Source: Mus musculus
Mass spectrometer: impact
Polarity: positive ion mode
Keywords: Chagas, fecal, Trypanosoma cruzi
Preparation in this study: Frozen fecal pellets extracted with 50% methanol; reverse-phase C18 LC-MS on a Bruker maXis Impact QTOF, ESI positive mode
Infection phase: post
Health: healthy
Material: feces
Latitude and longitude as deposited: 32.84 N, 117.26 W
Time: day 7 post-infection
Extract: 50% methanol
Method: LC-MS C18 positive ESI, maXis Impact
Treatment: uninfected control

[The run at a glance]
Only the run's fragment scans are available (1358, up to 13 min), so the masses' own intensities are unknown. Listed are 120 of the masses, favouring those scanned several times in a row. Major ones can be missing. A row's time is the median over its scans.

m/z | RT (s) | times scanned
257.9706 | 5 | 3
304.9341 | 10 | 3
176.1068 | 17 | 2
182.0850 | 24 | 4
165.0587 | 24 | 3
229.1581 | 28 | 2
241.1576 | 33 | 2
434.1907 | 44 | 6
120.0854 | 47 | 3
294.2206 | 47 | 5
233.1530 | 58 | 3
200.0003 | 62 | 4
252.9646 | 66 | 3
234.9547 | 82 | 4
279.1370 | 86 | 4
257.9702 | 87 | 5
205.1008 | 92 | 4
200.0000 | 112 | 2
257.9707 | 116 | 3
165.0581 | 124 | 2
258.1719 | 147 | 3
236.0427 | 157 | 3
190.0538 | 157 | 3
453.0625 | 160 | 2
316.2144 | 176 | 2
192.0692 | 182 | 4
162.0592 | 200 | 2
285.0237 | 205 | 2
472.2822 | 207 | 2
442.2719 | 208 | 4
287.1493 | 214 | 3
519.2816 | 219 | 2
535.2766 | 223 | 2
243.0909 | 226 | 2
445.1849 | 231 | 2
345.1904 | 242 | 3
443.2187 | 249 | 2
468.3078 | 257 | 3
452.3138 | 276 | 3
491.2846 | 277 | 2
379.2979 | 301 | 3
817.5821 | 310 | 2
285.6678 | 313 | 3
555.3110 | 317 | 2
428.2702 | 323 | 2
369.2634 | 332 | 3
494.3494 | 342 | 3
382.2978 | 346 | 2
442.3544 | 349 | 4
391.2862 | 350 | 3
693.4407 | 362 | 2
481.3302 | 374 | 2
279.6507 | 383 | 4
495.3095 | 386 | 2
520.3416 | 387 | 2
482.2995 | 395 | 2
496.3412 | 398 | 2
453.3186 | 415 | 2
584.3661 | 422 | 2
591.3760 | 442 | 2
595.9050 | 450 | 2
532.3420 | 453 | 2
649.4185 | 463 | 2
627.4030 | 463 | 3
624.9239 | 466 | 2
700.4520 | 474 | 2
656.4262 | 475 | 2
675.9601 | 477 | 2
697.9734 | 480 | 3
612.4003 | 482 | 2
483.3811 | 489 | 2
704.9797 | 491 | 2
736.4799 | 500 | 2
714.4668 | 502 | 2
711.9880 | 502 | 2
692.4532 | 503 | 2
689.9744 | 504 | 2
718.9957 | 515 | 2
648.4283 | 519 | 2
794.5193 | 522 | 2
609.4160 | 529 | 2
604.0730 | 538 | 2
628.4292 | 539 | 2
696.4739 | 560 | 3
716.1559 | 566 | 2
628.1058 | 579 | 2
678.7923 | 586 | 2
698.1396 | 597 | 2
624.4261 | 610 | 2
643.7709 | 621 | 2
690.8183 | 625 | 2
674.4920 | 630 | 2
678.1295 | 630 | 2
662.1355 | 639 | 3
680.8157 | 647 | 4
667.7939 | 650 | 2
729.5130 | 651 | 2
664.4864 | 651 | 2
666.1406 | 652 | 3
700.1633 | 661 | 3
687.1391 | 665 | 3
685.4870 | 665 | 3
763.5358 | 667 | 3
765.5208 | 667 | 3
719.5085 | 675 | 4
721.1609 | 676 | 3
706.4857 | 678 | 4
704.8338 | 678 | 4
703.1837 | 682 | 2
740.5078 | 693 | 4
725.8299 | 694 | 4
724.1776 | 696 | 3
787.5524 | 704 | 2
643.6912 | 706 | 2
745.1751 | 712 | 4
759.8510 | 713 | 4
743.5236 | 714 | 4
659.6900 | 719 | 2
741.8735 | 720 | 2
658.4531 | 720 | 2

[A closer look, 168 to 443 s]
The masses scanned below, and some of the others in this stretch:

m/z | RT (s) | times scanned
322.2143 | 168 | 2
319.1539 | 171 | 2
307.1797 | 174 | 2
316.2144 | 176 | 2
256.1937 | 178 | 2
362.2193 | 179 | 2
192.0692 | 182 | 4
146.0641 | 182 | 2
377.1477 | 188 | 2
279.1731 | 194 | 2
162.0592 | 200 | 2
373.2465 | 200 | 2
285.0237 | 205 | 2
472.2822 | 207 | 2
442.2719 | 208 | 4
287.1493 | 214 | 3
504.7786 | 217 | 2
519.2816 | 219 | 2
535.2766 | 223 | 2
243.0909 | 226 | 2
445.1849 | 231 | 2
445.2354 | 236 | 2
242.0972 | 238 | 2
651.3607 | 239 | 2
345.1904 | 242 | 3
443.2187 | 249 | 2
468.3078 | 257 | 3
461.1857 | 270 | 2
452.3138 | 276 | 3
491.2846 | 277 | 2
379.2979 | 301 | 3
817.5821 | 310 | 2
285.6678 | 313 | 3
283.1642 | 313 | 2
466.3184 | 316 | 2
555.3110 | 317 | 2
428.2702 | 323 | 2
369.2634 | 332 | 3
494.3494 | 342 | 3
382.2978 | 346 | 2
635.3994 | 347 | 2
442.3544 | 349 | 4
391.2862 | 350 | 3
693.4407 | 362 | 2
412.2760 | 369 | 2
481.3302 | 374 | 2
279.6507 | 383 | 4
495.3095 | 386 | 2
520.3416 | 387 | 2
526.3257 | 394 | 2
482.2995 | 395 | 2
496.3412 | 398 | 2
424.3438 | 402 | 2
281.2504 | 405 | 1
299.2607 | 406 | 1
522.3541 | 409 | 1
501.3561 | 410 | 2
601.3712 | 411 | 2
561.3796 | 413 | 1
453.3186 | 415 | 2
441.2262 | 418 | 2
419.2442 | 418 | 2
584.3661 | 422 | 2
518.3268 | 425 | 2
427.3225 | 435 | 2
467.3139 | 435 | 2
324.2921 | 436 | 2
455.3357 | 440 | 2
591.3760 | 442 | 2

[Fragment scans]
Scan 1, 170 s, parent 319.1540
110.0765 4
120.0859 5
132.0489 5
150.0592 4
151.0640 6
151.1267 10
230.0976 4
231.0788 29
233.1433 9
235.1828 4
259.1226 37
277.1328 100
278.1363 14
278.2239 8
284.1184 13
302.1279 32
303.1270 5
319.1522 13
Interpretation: Tentative composition C14H19N6O3+. A better scan would help confirm this.
Annotated peaks: 231.0788: C12H11N2O3+; 277.1328: C13H17N4O3+; 302.1279: C14H16N5O3+; 319.1522: C14H19N6O3+ (precursor)

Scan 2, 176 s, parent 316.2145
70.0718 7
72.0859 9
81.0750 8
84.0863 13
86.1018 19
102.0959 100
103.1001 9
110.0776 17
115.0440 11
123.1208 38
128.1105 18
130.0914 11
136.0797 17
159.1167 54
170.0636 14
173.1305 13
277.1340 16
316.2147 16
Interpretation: Tentative composition C16H30NO5+. A better scan would help confirm this. Some main peaks are unassigned, so the spectrum may be mixed.

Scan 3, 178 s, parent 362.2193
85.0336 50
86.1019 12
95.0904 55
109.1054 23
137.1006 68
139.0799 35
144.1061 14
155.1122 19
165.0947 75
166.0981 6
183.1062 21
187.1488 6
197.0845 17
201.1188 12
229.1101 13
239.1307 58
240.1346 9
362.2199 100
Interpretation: Tentative composition C17H32NO7+. Some main peaks are unassigned, so the spectrum may be mixed.

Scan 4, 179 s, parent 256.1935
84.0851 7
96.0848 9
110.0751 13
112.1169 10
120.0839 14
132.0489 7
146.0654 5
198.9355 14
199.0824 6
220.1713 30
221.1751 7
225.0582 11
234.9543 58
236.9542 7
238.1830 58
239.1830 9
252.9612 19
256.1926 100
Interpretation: Ion formula C14H26NO3+; adduct and structure open. A better scan would help confirm this.

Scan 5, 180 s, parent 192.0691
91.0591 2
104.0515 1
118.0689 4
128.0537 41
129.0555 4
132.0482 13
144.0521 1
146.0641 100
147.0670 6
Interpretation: Tentatively N-acetyl-dl-methionine, CSCCC(NC(C)=O)C(=O)O (C7H13NO3S, [M+H]+).
Chance of each structure for C7H13NO3S [M+H]+: N-acetyl-dl-methionine, CSCCC(NC(C)=O)C(=O)O: 0.52; CC(=O)CNC(CCS)C(=O)O: 0.05; something else: 0.43
Annotated peaks: 118.0689: C5H12NS+; 128.0537: C6H10NS+; 132.0482: C5H10NOS+; 146.0641: C6H12NOS+

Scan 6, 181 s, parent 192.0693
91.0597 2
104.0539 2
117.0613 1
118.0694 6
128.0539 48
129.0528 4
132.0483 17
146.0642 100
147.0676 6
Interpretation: Tentatively N-acetyl-dl-methionine, CSCCC(NC(C)=O)C(=O)O (C7H13NO3S, [M+H]+). Likely class: Carboxylic acids and derivatives.
Chance of each structure for C7H13NO3S [M+H]+: N-acetyl-dl-methionine, CSCCC(NC(C)=O)C(=O)O: 0.52; CC(=O)CNC(CCS)C(=O)O: 0.05; something else: 0.43
Annotated peaks: 118.0694: C5H12NS+; 128.0539: C6H10NS+; 132.0483: C5H10NOS+; 146.0642: C6H12NOS+

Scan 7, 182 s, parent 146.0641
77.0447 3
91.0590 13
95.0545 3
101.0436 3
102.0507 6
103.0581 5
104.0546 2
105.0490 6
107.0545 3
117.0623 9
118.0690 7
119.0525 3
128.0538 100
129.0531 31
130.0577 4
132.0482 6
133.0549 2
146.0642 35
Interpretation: Likely formula C6H11NOS ([M+H]+, ion C6H12NOS+). A better scan would help confirm this.
Annotated peaks: 91.0590: C4H11S+; 103.0581: C5H11S+; 118.0690: C5H12NS+; 128.0538: C6H10NS+; 132.0482: C5H10NOS+; 146.0642: C6H12NOS+ (precursor)

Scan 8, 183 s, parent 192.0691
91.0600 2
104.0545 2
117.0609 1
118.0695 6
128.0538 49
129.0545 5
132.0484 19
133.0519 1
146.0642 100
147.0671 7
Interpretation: Tentatively N-acetyl-dl-methionine, CSCCC(NC(C)=O)C(=O)O (C7H13NO3S, [M+H]+).
Chance of each structure for C7H13NO3S [M+H]+: N-acetyl-dl-methionine, CSCCC(NC(C)=O)C(=O)O: 0.52; CC(=O)CNC(CCS)C(=O)O: 0.05; something else: 0.43
Annotated peaks: 118.0695: C5H12NS+; 128.0538: C6H10NS+; 132.0484: C5H10NOS+; 146.0642: C6H12NOS+

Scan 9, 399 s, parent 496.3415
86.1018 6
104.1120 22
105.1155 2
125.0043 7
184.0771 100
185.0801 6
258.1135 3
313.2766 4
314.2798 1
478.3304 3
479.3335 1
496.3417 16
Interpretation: Ion formula C24H51NO7P+; adduct and structure open. A better scan would help confirm this.
Annotated peaks: 184.0771: C12H10NO+; 313.2766: C19H37O3+; 496.3417: C24H51NO7P+ (precursor)

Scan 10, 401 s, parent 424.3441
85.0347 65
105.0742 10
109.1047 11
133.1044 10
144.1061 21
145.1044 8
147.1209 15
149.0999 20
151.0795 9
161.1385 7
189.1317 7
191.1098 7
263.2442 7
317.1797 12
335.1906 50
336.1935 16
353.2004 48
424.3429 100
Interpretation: Tentative composition C25H46NO4+. Some main peaks are unassigned, so the spectrum may be mixed.

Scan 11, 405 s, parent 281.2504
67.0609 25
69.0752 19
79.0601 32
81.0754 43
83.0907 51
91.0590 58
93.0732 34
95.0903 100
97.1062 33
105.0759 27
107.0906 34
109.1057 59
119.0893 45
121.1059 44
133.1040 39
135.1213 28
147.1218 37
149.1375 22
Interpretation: Ion formula C18H33O2+; adduct and structure open. Some main peaks are unassigned, so the spectrum may be mixed.

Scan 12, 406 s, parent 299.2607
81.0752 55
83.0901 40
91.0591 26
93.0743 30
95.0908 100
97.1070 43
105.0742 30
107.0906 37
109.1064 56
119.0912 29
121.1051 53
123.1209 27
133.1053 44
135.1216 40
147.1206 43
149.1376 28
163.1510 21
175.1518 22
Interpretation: Ion formula C18H35O3+; adduct and structure open. A better scan would help confirm this. Some main peaks are unassigned, so the spectrum may be mixed.

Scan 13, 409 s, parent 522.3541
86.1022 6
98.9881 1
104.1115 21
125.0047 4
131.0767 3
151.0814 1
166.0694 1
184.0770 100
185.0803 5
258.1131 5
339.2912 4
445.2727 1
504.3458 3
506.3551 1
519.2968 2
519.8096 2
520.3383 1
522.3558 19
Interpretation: Tentative composition C26H53NO7P+. Likely class: Glycerophospholipids. A better scan would help confirm this.
Annotated peaks: 184.0770: C12H10NO+; 522.3558: C26H53NO7P+ (precursor)

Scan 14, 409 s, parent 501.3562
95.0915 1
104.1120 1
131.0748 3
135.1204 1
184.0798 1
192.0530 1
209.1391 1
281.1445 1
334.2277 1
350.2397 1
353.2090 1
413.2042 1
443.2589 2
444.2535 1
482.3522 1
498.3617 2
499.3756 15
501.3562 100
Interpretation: Tentative composition C29H50NaO5+. Another ion of the same compound would help confirm this.

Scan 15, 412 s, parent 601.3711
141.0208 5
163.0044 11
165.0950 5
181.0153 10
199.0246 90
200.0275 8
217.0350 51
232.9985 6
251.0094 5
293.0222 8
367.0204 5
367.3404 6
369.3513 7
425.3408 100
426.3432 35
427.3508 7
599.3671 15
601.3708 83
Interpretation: Tentative composition C33H54NaO8+. Another ion of the same compound would help confirm this.
Annotated peaks: 181.0153: C8H5O5+; 199.0246: C8H7O6+; 217.0350: C8H9O7+; 367.3404: C27H43+; 425.3408: C27H46NaO2+

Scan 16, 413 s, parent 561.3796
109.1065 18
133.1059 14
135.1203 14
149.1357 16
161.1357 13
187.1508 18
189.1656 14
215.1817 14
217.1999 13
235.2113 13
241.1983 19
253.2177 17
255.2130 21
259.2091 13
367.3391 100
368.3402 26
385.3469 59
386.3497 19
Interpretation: Tentative composition C33H53O7+. Another ion of the same compound would help confirm this.
Annotated peaks: 189.1656: C14H21+; 215.1817: C16H23+; 253.2177: C16H29O2+; 255.2130: C19H27+; 367.3391: C27H43+; 385.3469: C27H45O+

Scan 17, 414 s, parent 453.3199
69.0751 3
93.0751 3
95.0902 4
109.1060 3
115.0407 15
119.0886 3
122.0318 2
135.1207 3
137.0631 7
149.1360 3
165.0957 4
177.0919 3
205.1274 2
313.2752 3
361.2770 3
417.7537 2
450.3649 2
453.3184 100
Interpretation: Tentative composition C24H46NaO6+.

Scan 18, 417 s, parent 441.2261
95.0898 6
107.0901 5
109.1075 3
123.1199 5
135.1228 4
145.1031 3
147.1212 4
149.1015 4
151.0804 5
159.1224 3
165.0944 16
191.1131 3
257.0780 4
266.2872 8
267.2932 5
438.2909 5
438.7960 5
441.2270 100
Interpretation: Tentative composition C24H34NaO6+.

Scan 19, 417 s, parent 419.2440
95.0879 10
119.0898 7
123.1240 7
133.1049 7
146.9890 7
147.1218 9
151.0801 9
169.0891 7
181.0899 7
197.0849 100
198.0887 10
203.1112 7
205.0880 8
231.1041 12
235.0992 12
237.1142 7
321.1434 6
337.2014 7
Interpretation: Tentative composition C24H35O6+. A better scan would help confirm this. Some main peaks are unassigned, so the spectrum may be mixed.

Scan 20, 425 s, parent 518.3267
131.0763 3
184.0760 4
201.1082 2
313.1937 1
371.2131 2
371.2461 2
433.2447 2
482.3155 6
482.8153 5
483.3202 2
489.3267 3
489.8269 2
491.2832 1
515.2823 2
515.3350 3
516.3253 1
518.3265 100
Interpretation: Tentative composition C26H49NO7P+. A better scan would help confirm this.

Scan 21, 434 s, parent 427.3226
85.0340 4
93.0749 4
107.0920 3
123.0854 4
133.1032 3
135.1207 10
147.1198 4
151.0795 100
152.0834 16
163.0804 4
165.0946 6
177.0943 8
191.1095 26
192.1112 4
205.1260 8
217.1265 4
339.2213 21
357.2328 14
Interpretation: Tentative composition C28H43O3+. Some main peaks are unassigned, so the spectrum may be mixed.

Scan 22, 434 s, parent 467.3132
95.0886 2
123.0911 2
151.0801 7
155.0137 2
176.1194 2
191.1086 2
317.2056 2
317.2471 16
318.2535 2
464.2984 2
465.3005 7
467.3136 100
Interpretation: Tentative composition C28H44NaO4+. A better scan would help confirm this.

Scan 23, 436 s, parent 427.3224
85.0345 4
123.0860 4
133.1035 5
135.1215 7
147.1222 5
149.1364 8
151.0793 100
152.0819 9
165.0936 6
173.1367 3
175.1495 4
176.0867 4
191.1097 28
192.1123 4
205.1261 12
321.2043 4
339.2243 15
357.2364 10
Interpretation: Tentative composition C28H43O3+. Some main peaks are unassigned, so the spectrum may be mixed.

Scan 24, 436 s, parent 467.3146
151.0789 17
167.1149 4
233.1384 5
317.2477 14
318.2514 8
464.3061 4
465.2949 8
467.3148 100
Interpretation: Tentative composition C28H44NaO4+. A better scan would help confirm this.

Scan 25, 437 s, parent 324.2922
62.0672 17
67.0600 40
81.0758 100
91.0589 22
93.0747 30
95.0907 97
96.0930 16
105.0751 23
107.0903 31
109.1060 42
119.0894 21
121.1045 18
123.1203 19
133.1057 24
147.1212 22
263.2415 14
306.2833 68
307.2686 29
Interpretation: Tentative composition C20H38NO2+. A better scan would help confirm this. Some main peaks are unassigned, so the spectrum may be mixed.

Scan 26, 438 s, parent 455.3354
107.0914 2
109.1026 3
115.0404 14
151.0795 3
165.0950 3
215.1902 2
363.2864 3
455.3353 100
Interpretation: Likely formula C24H48O6 ([M+Na]+, ion C24H48NaO6+). Likely class: Fatty Acyls. A better scan would help confirm this.
Annotated peaks: 109.1026: C8H13+; 115.0404: C5H7O3+; 455.3353: C24H48NaO6+ (precursor)

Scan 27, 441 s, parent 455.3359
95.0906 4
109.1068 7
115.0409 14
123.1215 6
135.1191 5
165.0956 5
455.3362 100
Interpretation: Tentative composition C24H48NaO6+. A better scan would help confirm this.

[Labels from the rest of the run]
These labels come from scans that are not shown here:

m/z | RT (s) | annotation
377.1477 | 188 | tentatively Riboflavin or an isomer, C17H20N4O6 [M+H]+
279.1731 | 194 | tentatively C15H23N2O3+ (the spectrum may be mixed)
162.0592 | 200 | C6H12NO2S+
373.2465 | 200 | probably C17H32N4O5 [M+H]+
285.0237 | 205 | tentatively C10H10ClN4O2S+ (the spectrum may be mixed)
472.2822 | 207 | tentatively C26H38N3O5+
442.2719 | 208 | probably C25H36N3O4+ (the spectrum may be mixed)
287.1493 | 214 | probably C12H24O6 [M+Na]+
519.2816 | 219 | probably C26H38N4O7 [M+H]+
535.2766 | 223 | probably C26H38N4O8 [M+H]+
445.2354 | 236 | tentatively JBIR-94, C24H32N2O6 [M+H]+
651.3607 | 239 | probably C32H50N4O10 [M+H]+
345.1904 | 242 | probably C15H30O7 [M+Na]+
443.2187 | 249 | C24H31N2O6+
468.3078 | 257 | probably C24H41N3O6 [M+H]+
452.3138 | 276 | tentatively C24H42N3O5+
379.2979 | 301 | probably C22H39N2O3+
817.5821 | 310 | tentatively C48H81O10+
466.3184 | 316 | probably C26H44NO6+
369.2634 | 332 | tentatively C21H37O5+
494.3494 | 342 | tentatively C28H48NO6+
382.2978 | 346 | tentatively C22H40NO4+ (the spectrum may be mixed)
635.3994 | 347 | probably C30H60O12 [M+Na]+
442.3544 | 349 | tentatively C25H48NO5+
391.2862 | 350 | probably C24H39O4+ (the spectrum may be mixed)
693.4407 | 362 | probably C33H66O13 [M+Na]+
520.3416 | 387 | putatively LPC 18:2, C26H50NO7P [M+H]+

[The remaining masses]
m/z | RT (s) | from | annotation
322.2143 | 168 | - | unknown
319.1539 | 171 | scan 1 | tentatively C14H19N6O3+
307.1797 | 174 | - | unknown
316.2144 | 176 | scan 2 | tentatively C16H30NO5+ (the spectrum may be mixed)
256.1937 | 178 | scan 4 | probably C14H26NO3+
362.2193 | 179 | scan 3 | tentatively C17H32NO7+ (the spectrum may be mixed)
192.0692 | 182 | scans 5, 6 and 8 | tentatively N-acetyl-dl-methionine, C7H13NO3S [M+H]+
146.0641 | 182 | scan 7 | probably C6H11NOS [M+H]+
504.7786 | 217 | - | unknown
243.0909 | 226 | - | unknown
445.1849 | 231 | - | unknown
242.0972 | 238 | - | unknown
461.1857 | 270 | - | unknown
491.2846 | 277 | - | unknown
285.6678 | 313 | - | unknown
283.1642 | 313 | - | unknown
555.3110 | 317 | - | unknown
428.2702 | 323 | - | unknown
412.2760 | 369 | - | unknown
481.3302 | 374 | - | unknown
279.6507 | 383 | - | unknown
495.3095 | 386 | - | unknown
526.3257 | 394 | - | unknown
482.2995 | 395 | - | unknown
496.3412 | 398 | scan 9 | probably C24H51NO7P+
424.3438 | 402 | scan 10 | tentatively C25H46NO4+ (the spectrum may be mixed)
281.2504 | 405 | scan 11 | probably C18H33O2+ (the spectrum may be mixed)
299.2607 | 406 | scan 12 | probably C18H35O3+ (the spectrum may be mixed)
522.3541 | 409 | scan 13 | tentatively C26H53NO7P+
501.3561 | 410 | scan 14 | tentatively C29H50NaO5+
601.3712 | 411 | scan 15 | tentatively C33H54NaO8+
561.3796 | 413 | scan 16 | tentatively C33H53O7+
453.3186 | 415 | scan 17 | tentatively C24H46NaO6+
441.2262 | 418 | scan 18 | tentatively C24H34NaO6+
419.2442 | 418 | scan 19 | tentatively C24H35O6+ (the spectrum may be mixed)
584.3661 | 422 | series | probably a PEG-type polymer or detergent, one of a series with steps of C2H4O
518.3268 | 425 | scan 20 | tentatively C26H49NO7P+, in a PEG-type series, so probably a contaminant
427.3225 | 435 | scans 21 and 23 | tentatively C28H43O3+ (the spectrum may be mixed)
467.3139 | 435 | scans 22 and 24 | tentatively C28H44NaO4+
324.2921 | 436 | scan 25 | tentatively C20H38NO2+ (the spectrum may be mixed)
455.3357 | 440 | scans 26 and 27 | probably C24H48O6 [M+Na]+
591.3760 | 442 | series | probably a PEG-type polymer or detergent, one of a series with steps of C2H4O